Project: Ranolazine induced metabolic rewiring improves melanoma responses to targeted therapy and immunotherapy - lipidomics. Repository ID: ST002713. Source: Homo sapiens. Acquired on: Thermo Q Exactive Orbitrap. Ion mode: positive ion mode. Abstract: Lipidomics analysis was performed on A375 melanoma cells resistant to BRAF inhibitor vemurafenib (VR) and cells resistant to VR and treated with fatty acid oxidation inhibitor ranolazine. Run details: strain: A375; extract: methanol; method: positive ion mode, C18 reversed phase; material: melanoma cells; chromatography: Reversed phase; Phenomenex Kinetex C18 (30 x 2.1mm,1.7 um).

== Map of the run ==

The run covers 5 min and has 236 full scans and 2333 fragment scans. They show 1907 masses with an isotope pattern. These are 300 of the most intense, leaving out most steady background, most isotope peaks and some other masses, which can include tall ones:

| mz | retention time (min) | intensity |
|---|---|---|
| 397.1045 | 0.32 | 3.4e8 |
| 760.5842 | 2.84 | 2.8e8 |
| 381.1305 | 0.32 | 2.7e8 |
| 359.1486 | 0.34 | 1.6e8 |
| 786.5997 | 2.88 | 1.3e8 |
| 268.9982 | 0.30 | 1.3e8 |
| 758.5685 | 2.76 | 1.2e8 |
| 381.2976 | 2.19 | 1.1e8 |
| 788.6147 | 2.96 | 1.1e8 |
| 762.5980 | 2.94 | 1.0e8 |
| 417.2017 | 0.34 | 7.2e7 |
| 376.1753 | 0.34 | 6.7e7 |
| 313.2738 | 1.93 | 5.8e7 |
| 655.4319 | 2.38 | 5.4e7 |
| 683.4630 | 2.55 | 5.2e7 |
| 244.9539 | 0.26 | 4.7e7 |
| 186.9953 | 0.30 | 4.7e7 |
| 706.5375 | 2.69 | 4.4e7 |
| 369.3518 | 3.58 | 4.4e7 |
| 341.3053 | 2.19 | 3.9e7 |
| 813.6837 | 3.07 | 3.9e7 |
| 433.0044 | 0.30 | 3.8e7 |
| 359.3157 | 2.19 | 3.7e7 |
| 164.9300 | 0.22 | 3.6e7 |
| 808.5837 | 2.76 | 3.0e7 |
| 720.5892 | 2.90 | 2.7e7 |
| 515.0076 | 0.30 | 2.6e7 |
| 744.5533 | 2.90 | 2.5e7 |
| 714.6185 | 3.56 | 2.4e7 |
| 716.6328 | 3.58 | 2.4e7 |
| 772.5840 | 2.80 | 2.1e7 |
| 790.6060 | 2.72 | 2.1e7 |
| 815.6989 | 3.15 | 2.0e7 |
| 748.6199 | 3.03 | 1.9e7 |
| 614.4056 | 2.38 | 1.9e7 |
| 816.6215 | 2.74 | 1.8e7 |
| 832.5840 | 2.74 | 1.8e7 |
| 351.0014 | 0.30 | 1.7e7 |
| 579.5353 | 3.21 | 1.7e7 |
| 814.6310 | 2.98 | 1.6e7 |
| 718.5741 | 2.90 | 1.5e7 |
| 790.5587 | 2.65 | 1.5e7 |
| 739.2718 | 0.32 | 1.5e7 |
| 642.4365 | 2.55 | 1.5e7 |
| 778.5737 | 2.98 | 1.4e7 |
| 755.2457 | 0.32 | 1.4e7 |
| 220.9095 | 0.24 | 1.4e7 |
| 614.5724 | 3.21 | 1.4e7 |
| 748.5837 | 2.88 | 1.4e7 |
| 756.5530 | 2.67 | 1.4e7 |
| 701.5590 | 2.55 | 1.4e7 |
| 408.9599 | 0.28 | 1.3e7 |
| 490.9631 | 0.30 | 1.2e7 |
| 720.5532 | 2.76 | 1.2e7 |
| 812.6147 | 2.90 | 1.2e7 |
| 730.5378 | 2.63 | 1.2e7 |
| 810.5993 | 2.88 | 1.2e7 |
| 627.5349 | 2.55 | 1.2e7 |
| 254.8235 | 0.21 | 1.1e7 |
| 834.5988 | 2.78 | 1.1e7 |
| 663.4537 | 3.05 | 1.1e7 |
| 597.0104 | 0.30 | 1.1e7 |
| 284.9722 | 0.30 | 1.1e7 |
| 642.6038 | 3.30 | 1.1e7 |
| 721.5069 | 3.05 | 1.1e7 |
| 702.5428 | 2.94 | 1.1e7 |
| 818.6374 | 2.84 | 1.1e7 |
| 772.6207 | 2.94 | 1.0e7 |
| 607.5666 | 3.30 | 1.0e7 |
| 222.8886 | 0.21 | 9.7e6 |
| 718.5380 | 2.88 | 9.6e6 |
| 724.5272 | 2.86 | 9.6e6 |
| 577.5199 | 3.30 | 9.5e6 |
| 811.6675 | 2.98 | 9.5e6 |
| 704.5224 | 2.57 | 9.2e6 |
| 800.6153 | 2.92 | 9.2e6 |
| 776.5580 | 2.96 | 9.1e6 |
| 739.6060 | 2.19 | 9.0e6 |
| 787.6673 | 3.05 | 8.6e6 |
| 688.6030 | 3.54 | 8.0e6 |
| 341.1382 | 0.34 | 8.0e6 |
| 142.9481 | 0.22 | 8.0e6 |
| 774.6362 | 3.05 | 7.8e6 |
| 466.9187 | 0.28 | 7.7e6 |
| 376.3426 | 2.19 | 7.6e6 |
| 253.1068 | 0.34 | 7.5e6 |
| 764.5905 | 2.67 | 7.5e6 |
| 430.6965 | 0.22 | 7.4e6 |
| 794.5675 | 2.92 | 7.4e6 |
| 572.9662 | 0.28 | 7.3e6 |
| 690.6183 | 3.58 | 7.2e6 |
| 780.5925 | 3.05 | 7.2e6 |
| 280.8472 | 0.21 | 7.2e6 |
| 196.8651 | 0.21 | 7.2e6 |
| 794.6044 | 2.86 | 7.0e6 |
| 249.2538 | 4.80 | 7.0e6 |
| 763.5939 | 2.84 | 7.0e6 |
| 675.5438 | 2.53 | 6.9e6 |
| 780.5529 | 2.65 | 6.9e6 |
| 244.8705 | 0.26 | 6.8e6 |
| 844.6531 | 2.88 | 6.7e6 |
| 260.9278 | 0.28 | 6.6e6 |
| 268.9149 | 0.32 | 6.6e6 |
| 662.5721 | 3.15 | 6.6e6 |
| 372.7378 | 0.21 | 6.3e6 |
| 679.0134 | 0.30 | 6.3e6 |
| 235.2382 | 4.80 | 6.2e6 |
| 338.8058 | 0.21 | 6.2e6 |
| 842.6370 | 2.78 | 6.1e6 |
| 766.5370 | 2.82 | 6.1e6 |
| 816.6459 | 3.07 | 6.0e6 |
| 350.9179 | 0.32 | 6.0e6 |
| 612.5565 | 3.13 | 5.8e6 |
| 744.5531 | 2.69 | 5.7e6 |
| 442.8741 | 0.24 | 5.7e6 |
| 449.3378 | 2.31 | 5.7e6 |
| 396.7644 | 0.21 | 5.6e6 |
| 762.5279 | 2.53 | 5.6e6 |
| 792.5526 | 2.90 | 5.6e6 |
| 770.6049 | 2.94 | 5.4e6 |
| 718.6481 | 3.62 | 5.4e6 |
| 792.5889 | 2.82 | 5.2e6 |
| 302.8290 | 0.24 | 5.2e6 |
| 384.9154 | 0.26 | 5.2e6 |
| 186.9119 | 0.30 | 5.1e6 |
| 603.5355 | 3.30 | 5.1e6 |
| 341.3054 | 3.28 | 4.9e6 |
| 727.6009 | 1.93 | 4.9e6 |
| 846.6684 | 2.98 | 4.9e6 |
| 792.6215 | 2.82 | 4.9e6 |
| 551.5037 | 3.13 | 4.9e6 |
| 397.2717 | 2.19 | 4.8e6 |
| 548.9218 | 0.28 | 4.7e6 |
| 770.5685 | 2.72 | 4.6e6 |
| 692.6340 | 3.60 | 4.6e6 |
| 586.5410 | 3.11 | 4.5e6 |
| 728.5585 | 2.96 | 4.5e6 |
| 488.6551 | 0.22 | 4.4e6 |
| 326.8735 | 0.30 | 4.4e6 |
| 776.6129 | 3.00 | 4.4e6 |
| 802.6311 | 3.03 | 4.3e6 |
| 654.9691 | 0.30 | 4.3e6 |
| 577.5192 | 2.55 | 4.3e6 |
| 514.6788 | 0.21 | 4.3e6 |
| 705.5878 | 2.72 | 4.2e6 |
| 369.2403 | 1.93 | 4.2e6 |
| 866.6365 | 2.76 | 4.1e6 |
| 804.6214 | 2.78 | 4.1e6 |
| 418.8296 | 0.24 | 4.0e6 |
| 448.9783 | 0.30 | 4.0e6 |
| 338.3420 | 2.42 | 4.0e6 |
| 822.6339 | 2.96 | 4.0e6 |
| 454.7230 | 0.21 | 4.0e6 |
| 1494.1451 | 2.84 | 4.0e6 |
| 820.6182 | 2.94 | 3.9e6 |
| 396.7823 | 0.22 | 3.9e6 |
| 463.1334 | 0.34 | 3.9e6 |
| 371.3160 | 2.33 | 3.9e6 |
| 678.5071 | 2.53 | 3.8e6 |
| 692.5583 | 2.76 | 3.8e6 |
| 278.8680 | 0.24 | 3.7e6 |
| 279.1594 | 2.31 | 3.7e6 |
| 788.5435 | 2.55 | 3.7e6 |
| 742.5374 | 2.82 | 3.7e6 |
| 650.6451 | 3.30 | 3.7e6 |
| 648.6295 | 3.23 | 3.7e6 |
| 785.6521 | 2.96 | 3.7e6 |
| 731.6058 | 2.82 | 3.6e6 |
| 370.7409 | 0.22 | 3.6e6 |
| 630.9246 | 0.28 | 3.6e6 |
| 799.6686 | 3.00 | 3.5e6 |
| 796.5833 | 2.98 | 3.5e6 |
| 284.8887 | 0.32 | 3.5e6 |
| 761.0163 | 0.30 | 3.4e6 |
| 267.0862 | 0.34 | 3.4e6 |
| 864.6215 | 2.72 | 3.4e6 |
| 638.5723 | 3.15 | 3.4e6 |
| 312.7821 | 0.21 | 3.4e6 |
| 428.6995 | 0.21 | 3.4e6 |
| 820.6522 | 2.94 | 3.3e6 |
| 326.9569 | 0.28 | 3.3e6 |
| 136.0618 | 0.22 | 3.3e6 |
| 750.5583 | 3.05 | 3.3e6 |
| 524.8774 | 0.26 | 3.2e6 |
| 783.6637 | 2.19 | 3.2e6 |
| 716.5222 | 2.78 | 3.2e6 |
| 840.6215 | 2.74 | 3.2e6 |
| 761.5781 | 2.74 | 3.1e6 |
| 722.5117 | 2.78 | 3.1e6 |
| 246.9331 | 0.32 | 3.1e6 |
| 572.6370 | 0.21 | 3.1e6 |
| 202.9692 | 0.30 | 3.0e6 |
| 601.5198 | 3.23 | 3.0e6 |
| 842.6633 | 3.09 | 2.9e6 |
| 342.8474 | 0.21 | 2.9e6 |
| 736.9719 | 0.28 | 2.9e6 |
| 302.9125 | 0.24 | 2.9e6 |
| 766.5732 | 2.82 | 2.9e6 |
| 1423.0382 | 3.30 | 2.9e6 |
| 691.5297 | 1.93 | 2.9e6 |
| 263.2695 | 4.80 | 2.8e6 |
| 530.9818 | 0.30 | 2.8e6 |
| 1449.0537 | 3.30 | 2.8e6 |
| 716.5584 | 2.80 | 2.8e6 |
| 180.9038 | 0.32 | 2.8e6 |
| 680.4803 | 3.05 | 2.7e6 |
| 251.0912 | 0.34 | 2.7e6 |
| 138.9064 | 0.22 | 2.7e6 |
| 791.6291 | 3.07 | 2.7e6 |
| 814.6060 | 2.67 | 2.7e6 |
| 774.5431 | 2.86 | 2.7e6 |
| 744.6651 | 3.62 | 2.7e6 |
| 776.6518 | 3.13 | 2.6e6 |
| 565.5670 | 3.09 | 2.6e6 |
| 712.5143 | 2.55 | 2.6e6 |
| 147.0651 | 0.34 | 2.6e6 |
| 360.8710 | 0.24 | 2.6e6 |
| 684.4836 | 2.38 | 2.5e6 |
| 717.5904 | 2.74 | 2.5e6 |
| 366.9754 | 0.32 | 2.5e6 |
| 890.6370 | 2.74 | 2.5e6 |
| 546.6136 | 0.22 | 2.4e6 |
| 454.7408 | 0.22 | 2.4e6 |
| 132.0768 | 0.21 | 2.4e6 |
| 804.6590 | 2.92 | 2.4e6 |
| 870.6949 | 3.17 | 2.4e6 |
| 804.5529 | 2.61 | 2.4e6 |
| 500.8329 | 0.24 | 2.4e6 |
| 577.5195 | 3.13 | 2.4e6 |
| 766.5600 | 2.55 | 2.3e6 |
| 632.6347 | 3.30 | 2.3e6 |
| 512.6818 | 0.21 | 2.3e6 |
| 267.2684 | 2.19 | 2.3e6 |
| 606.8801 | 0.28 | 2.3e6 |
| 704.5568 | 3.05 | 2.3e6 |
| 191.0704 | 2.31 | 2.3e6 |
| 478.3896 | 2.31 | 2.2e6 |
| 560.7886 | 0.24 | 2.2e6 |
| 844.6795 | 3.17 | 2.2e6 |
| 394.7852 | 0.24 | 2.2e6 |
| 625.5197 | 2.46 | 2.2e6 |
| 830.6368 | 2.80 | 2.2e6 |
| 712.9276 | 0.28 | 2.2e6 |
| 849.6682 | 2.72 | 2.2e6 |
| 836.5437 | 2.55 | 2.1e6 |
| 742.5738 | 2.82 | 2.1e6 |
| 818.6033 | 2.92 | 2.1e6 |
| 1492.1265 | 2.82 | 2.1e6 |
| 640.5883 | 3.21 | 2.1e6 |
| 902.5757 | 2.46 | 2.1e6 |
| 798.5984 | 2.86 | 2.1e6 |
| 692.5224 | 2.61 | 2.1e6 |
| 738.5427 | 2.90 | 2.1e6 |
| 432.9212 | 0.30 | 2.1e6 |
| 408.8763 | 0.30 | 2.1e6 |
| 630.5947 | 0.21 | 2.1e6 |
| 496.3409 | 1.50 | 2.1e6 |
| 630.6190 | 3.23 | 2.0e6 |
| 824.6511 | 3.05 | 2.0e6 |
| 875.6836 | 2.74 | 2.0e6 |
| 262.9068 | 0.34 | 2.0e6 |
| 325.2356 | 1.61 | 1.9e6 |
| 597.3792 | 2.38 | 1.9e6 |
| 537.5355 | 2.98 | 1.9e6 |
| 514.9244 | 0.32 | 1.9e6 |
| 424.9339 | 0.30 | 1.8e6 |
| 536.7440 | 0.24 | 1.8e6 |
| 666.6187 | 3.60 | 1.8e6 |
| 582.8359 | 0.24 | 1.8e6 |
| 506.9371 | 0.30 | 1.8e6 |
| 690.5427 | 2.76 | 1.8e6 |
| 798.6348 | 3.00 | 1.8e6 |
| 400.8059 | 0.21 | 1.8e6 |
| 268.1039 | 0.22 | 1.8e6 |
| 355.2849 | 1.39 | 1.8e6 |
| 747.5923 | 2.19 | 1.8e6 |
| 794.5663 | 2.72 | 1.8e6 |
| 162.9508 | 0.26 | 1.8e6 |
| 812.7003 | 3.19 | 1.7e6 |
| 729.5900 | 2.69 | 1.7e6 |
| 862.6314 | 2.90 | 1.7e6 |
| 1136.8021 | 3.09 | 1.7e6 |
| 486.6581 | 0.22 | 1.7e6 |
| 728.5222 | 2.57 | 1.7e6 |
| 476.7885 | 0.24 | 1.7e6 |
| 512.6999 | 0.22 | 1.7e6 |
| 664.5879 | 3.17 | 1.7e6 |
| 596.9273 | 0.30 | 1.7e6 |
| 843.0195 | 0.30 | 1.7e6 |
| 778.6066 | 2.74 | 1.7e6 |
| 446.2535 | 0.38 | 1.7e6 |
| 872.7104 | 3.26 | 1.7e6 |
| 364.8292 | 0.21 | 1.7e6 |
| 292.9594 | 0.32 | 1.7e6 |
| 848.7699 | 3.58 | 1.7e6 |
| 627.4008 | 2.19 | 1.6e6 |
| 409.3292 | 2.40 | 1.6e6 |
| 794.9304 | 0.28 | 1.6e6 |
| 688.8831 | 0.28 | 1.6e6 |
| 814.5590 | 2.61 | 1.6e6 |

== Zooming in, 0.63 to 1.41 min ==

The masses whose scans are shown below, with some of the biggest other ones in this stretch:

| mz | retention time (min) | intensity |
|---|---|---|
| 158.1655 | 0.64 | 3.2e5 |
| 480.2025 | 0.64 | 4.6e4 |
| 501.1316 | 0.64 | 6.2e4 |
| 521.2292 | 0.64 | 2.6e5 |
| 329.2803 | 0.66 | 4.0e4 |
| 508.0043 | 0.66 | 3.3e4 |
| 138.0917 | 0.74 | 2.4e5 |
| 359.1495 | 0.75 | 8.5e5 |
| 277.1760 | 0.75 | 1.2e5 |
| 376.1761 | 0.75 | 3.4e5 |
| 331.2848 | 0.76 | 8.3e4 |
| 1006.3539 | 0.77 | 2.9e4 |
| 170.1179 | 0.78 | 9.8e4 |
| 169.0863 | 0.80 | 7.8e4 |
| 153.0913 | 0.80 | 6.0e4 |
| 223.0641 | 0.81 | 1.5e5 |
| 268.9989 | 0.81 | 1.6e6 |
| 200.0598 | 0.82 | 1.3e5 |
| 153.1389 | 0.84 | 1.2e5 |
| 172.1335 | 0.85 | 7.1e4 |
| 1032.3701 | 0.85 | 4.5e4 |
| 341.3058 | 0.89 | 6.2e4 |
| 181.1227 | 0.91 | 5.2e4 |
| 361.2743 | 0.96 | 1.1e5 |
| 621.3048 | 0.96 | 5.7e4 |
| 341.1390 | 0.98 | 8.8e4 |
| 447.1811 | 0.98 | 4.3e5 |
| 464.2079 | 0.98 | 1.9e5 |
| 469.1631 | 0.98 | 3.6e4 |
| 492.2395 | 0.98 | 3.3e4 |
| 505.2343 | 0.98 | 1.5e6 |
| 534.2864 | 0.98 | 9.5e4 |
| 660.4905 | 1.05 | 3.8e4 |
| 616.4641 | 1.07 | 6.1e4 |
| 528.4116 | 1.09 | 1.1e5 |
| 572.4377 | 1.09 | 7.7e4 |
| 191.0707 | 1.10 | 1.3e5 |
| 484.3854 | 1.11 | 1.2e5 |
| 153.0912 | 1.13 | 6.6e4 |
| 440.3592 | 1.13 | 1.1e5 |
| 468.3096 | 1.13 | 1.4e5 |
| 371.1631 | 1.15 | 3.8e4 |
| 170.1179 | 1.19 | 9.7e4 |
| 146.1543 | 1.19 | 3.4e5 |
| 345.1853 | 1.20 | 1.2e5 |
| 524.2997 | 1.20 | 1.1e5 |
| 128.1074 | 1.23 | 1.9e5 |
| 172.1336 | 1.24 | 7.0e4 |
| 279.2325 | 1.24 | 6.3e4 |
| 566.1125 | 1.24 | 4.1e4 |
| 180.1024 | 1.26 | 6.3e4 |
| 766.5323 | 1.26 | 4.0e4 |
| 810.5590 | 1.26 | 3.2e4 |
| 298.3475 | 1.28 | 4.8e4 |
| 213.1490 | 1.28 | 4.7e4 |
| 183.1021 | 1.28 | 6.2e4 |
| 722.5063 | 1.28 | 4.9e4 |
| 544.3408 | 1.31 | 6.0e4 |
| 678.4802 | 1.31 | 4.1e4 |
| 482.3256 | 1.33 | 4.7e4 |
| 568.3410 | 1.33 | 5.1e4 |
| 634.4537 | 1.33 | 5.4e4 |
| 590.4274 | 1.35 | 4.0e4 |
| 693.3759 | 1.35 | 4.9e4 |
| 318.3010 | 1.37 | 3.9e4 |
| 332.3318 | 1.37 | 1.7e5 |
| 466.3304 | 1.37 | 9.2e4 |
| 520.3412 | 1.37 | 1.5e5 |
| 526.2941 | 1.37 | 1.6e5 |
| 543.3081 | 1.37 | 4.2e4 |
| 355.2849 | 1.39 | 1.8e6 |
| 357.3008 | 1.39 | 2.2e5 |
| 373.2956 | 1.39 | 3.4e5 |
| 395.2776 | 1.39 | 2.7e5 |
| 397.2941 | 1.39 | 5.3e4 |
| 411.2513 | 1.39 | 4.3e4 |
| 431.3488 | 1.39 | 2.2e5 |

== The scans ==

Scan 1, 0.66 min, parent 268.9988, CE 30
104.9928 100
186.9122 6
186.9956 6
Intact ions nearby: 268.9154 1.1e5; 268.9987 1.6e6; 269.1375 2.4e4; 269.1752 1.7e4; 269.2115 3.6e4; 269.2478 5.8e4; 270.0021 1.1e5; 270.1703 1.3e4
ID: Probably not a sample metabolite as such: salt cluster ion, C6H9O6Na4+. A better scan would help confirm this. Estimated probability 0.95.

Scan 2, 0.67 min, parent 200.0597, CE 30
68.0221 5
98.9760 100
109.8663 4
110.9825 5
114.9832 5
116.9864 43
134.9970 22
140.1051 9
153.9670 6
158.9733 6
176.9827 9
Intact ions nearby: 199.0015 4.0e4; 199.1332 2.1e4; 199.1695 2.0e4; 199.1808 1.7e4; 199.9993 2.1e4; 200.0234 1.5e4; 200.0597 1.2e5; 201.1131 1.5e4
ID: Probably not a sample metabolite as such: calcium adduct ion, CaC7H14NO3+. Estimated probability 0.78.

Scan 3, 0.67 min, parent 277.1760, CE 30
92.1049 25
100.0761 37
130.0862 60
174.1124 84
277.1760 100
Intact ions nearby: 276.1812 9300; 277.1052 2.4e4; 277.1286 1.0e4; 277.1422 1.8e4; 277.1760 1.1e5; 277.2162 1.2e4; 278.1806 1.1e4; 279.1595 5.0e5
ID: Tentative composition C12H25N2O5+. A better scan would help confirm this.

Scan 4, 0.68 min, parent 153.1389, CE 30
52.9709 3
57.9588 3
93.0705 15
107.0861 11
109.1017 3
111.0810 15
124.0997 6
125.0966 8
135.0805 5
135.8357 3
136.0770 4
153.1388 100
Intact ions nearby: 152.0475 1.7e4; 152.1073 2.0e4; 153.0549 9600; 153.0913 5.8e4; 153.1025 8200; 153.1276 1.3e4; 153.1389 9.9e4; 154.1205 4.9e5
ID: Tentative composition C9H17N2+. A better scan would help confirm this. The spectrum may be mixed.

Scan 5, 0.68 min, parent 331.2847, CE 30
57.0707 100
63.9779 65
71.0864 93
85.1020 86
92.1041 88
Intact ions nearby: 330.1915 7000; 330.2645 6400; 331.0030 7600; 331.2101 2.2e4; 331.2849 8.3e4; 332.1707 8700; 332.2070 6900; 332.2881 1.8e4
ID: Ion formula C19H39O4+; adduct and structure open. Estimated probability 0.99.
Peak formulas, by exact mass:
  57.0707 C4H9+
  71.0864 C5H11+
  85.1020 C6H13+

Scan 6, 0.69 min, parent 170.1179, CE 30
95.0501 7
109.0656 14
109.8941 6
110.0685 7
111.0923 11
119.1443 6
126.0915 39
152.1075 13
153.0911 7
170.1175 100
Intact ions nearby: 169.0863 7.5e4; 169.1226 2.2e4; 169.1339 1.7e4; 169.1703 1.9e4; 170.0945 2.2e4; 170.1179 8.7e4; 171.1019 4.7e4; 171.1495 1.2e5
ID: Ion formula C9H16NO2+; adduct and structure open. Estimated probability 0.98.
Peak formulas, by exact mass:
  95.0501 C6H7O+
  109.0656 C7H9O+
  126.0915 C7H12NO+
  152.1075 C9H14NO+
  153.0911 C9H13O2+
  170.1175 C9H16NO2+ (precursor)

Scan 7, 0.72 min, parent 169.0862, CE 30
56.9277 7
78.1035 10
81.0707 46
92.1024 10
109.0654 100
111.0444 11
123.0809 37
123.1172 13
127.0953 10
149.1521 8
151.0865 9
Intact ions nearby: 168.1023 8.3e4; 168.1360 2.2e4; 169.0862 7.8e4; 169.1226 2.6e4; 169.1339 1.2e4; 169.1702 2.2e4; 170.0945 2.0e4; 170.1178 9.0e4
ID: Likely formula C9H12O3 ([M+H]+, ion C9H13O3+). Estimated probability 0.91.
Ranked candidates for C9H12O3 [M+H]+:
  3-methyl-2-(3-oxobutyl)-2H-furan-5-one, CC(=O)CCC1OC(=O)C=C1C (0.40)
  3,5-dimethyl-5-(2-oxopropyl)furan-2-one, CC(=O)CC1(C)C=C(C)C(=O)O1 (0.10)
  CC(=O)CCC1=C(C)COC1=O (in silico) (0.05)
  not listed (0.45)
Peak formulas, by exact mass:
  81.0707 C6H9+
  109.0654 C7H9O+
  111.0444 C6H7O2+
  123.0809 C8H11O+

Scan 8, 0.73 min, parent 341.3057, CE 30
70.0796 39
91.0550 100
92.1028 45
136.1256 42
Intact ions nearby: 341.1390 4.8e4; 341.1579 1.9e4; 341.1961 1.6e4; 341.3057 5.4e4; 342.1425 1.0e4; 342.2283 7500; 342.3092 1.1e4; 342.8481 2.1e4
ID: Tentative composition C21H41O3+. A better scan would help confirm this. Estimated probability 0.83. The spectrum may be mixed.
Peak formulas, by exact mass:
  91.0550 C7H7+

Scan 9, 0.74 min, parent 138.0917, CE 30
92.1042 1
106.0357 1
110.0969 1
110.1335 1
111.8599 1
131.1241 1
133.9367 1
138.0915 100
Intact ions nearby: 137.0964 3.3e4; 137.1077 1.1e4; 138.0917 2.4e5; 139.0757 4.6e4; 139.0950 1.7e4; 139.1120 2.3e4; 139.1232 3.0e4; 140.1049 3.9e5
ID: Ion formula C8H12NO+; adduct and structure open. A better scan would help confirm this.

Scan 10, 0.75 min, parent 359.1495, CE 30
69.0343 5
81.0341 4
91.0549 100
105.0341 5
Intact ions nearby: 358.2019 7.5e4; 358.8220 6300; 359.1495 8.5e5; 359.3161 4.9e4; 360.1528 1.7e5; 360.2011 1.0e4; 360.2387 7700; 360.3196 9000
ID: Likely formula C20H22O6 ([M+H]+, ion C20H23O6+). Estimated probability 0.87.
Peak formulas, by exact mass:
  69.0343 C4H5O+
  81.0341 C5H5O+
  91.0549 C7H7+
  105.0341 C7H5O+

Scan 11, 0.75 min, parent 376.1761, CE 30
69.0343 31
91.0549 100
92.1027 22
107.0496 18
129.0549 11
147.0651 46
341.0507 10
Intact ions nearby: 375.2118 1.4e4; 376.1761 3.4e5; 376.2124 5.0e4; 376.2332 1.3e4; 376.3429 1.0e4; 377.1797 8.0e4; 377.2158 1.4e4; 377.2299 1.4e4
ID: Likely formula C20H22O6 ([M+NH4]+, ion C20H26NO6+). Estimated probability 0.96.
Ranked candidates for C20H22O6 [M+NH4]+:
  OCC(O)C1OC(c2ccccc2)OC2COC(c3ccccc3)OC21 (0.15)
  OCC1OC(c2ccccc2)OC2C(CO)OC(c3ccccc3)OC12 (0.09)
  OCC1OC(c2ccccc2)OCC(O)C2OC(c3ccccc3)OC12 (0.06)
  OC1COC(c2ccccc2)OCC2OC(c3ccccc3)OC2C1O (0.05)
  OC1COC(c2ccccc2)OC(C2COC(c3ccccc3)O2)C1O (0.05)
  not listed (0.60)
Peak formulas, by exact mass:
  69.0343 C4H5O+
  91.0549 C7H7+
  107.0496 C7H7O+
  129.0549 C6H9O3+
  147.0651 C6H11O4+

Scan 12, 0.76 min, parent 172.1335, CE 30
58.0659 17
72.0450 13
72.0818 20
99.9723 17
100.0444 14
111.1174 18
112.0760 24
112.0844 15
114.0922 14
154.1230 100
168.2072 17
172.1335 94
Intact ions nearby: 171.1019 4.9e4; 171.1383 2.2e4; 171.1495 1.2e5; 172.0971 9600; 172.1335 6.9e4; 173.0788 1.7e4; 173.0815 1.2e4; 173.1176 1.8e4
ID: Ion formula C9H18NO2+; adduct and structure open. Estimated probability 0.99.
Peak formulas, by exact mass:
  58.0659 C3H8N+
  72.0450 C3H6NO+
  72.0818 C4H10N+
  111.1174 C8H15+
  112.0760 C6H10NO+
  114.0922 C6H12NO+
  154.1230 C9H16NO+
  172.1335 C9H18NO2+ (precursor)

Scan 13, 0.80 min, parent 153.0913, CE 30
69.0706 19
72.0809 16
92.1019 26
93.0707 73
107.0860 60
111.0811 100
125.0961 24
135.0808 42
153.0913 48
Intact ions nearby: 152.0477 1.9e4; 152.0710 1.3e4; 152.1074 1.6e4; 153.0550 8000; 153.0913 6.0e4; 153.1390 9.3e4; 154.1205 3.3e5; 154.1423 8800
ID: Ion formula C9H13O2+; adduct and structure open. Estimated probability 1.00.
Peak formulas, by exact mass:
  69.0706 C5H9+
  93.0707 C7H9+
  107.0860 C8H11+
  111.0811 C7H11O+
  125.0961 C8H13O+
  135.0808 C9H11O+
  153.0913 C9H13O2+ (precursor)

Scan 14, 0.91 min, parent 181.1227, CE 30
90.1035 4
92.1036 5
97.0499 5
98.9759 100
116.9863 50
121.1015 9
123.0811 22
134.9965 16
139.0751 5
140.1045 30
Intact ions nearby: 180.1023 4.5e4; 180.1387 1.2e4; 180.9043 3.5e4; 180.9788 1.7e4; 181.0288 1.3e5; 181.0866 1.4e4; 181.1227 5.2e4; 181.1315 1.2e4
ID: Tentative composition C11H17O2+. This spectrum alone may not be enough to confirm it. Some main peaks are unassigned, so the spectrum may be mixed. The spectrum may be mixed.

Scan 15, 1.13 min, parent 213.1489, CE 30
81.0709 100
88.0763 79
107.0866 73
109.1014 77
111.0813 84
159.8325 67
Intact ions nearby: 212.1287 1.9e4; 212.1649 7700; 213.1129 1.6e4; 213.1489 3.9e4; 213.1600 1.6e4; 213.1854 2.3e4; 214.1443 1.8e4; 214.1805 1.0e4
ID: Ion formula C12H21O3+; adduct and structure open. Estimated probability 0.92.
Ranked candidates for C12H20O3 [M+H]+:
  (6-methyl-2-oxo-3-propan-2-ylcyclohexyl)methyl formate, CC(C)C1CCC(C)C(COC=O)C1=O (0.10)
  not listed (0.90)
Peak formulas, by exact mass:
  81.0709 C6H9+
  107.0866 C8H11+
  109.1014 C8H13+
  111.0813 C7H11O+

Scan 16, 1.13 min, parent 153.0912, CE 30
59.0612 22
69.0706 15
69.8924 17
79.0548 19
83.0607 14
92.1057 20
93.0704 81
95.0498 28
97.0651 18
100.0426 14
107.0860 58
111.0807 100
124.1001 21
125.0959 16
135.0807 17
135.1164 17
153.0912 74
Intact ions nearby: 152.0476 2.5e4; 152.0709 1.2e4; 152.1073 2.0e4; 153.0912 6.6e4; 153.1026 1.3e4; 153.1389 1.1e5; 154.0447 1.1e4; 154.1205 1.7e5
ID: Ion formula C9H13O2+; adduct and structure open. Estimated probability 1.00.
Peak formulas, by exact mass:
  69.0706 C5H9+
  79.0548 C6H7+
  93.0704 C7H9+
  95.0498 C6H7O+
  97.0651 C6H9O+
  107.0860 C8H11+
  111.0807 C7H11O+
  125.0959 C8H13O+
  135.0807 C9H11O+
  153.0912 C9H13O2+ (precursor)

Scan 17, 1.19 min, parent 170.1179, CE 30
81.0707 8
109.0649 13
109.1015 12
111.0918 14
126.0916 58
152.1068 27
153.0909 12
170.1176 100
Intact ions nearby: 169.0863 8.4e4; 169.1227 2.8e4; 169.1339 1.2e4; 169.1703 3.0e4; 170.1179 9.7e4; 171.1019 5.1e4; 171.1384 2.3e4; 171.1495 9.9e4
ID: Ion formula C9H16NO2+; adduct and structure open. Estimated probability 0.98.
Peak formulas, by exact mass:
  81.0707 C6H9+
  109.0649 C7H9O+
  109.1015 C8H13+
  126.0916 C7H12NO+
  153.0909 C9H13O2+
  170.1176 C9H16NO2+ (precursor)

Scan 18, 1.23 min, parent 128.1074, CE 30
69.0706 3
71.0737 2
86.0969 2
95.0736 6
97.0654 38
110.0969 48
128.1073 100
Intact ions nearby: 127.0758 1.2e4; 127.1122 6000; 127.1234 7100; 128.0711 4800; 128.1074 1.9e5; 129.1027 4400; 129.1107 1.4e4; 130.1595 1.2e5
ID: Ion formula C7H14NO+; adduct and structure open. Estimated probability 1.00.
Peak formulas, by exact mass:
  69.0706 C5H9+
  86.0969 C5H12N+
  97.0654 C6H9O+
  110.0969 C7H12N+
  128.1073 C7H14NO+ (precursor)

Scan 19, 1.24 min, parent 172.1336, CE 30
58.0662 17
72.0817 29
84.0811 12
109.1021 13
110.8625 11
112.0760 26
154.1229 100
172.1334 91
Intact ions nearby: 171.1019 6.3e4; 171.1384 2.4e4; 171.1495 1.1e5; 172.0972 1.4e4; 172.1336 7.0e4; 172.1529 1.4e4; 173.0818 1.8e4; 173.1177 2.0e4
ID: Ion formula C9H18NO2+; adduct and structure open. Estimated probability 0.99.
Peak formulas, by exact mass:
  58.0662 C3H8N+
  72.0817 C4H10N+
  84.0811 C5H10N+
  109.1021 C8H13+
  112.0760 C6H10NO+
  154.1229 C9H16NO+
  172.1334 C9H18NO2+ (precursor)

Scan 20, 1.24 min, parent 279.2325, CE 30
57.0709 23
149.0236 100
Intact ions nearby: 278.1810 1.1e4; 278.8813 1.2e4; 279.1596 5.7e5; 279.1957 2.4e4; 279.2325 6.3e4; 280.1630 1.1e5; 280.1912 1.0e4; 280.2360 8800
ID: Tentative composition C18H31O2+. Another ion of the same compound would help confirm this. Some main peaks are unassigned, so the spectrum may be mixed. The spectrum may be mixed.

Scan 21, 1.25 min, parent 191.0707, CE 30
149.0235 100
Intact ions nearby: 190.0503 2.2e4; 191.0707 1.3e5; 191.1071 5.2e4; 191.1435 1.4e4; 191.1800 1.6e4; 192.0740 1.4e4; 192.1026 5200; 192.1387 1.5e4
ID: Ion formula C11H11O3+; adduct and structure open. Estimated probability 0.99.
Ranked candidates for C11H12O4 [M+H-H2O]+:
  2-propoxycarbonylbenzoic acid, CCCOC(=O)c1ccccc1C(=O)O (0.40)
  not listed (0.60)
Peak formulas, by exact mass:
  149.0235 C8H5O3+

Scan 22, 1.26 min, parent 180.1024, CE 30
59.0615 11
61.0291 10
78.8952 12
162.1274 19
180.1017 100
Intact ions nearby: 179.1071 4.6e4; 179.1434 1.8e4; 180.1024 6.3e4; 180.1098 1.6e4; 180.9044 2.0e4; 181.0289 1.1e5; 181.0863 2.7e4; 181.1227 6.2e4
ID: Tentative composition C10H14NO2+.

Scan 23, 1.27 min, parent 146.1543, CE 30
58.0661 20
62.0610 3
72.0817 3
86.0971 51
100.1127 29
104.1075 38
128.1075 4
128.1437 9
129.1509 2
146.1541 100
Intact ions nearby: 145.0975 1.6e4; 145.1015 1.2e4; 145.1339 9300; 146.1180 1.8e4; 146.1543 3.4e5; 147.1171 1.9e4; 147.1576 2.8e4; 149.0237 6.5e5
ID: Likely formula C8H19NO ([M+H]+, ion C8H20NO+). Estimated probability 0.90.
Ranked candidates for C8H19NO [M+H]+:
  N-ethyl-N-propylpropan-1-amine oxide, CCC[N+]([O-])(CC)CCC (0.31)
  CCCC[N+](C)([O-])CCC (in silico) (0.06)
  not listed (0.63)
Peak formulas, by exact mass:
  58.0661 C3H8N+
  62.0610 C2H8NO+
  72.0817 C4H10N+
  86.0971 C5H12N+
  100.1127 C6H14N+
  104.1075 C5H14NO+
  128.1437 C8H18N+
  146.1541 C8H20NO+ (precursor)

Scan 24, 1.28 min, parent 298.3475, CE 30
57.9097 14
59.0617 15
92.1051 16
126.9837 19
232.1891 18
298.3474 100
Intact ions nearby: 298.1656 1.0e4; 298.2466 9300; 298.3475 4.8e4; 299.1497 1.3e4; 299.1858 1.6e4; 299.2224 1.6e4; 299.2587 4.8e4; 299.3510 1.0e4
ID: Tentative composition C20H44N+. The spectrum may be mixed.

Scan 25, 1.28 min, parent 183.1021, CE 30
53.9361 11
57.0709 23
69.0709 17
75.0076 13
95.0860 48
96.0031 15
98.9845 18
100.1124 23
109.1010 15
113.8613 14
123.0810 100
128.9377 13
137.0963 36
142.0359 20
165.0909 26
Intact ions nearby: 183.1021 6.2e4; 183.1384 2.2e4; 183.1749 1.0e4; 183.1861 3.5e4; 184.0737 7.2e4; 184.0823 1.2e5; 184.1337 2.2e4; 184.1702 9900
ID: Ion formula C10H15O3+; adduct and structure open. Estimated probability 0.95.
Peak formulas, by exact mass:
  57.0709 C4H9+
  69.0709 C5H9+
  75.0076 C2H3O3+
  95.0860 C7H11+
  109.1010 C8H13+
  123.0810 C8H11O+
  137.0963 C9H13O+
  165.0909 C10H13O2+

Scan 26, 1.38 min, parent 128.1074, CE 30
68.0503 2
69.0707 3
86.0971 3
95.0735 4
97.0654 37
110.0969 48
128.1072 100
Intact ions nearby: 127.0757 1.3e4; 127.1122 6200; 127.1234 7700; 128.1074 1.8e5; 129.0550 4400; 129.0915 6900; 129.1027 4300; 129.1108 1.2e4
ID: Likely formula C7H13NO ([M+H]+, ion C7H14NO+). Estimated probability 0.91.
Ranked candidates for C7H13NO [M+H]+:
  5-methyliminohexan-2-one, CN=C(C)CCC(C)=O (0.21)
  not listed (0.79)
Peak formulas, by exact mass:
  68.0503 C4H6N+
  69.0707 C5H9+
  86.0971 C5H12N+
  97.0654 C6H9O+
  110.0969 C7H12N+
  128.1072 C7H14NO+ (precursor)

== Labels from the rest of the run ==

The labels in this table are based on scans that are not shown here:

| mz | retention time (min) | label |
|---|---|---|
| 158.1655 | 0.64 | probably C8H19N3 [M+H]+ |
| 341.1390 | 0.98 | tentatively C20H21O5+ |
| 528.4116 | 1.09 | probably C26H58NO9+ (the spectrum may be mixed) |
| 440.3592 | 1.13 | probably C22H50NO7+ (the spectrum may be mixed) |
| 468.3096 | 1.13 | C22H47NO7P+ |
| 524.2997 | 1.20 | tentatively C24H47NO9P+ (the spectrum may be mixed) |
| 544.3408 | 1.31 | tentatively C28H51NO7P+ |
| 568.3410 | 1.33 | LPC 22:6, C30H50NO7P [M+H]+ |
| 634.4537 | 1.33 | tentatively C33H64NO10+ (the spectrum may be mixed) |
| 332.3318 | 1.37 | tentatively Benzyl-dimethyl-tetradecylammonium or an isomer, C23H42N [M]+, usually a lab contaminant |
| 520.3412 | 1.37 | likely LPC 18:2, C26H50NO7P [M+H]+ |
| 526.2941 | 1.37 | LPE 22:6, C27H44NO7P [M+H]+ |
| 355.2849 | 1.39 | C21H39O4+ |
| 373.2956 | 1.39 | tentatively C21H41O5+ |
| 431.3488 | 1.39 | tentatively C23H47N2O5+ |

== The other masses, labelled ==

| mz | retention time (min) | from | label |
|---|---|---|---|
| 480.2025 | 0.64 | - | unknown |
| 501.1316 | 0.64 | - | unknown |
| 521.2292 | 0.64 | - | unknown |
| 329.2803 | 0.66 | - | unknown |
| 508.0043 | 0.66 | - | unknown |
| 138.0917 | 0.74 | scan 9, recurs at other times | probably C8H12NO+ (perhaps background, or a peak's tail) |
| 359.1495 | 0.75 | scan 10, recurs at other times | probably C20H22O6 [M+H]+ (perhaps background, or a peak's tail) |
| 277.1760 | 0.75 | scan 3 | tentatively C12H25N2O5+ |
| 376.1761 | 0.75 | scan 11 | probably C20H22O6 [M+NH4]+ |
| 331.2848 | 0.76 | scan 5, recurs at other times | C19H39O4+ (perhaps background, or a peak's tail) |
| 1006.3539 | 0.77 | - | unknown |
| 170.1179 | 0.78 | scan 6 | C9H16NO2+ |
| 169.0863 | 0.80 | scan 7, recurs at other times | probably C9H12O3 [M+H]+ (perhaps background, or a peak's tail) |
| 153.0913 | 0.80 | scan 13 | C9H13O2+ |
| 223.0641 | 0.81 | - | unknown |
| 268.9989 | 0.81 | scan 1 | probably a salt cluster ion |
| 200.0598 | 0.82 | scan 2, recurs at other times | probably a calcium adduct ion (perhaps background, or a peak's tail) |
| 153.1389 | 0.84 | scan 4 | tentatively C9H17N2+ (the spectrum may be mixed) |
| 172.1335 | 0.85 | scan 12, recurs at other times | C9H18NO2+ (perhaps background, or a peak's tail) |
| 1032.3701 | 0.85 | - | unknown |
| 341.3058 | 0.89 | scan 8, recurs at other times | tentatively C21H41O3+ (the spectrum may be mixed) (perhaps background, or a peak's tail) |
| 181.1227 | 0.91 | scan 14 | tentatively C11H17O2+ (the spectrum may be mixed) |
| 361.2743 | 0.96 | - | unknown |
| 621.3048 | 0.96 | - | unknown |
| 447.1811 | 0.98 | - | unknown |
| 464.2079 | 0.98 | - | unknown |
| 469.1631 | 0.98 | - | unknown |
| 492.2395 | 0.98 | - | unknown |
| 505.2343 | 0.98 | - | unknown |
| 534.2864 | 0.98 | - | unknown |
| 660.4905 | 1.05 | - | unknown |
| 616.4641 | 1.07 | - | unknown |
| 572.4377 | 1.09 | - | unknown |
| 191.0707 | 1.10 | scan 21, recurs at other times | C11H11O3+ (perhaps background, or a peak's tail) |
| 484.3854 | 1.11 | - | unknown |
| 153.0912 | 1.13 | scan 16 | C9H13O2+ |
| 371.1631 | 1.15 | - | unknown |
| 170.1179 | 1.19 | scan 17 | C9H16NO2+ |
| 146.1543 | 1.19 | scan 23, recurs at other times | probably C8H19NO [M+H]+ (perhaps background, or a peak's tail) |
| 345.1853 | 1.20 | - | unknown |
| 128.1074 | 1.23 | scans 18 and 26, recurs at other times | probably C7H13NO [M+H]+ (perhaps background, or a peak's tail) |
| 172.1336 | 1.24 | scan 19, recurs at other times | C9H18NO2+ (perhaps background, or a peak's tail) |
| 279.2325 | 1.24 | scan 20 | tentatively C18H31O2+ (the spectrum may be mixed) |
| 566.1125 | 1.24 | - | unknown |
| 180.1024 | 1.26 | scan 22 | tentatively C10H14NO2+ |
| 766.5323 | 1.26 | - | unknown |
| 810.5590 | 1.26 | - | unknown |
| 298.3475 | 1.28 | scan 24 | tentatively C20H44N+ (the spectrum may be mixed) |
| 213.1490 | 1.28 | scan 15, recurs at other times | C12H21O3+ (perhaps background, or a peak's tail) |
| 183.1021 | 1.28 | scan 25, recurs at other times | C10H15O3+ (perhaps background, or a peak's tail) |
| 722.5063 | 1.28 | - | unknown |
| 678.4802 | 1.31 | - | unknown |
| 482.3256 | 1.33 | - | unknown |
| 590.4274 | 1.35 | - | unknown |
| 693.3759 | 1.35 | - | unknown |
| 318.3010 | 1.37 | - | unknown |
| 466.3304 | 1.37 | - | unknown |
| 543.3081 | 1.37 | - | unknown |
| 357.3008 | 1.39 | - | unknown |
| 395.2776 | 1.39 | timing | probably [M+Na]+ of the molecule that gives 373.2956 (tentatively C21H40O5) |
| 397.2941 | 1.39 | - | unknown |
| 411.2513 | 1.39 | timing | probably [M+K]+ of the molecule that gives 373.2956 (tentatively C21H40O5) |

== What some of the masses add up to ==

- At 1.39 min, 3 masses probably come from one molecule, C21H40O5: 373.2956 [M+H]+, 395.2776 [M+Na]+ and 411.2513 [M+K]+.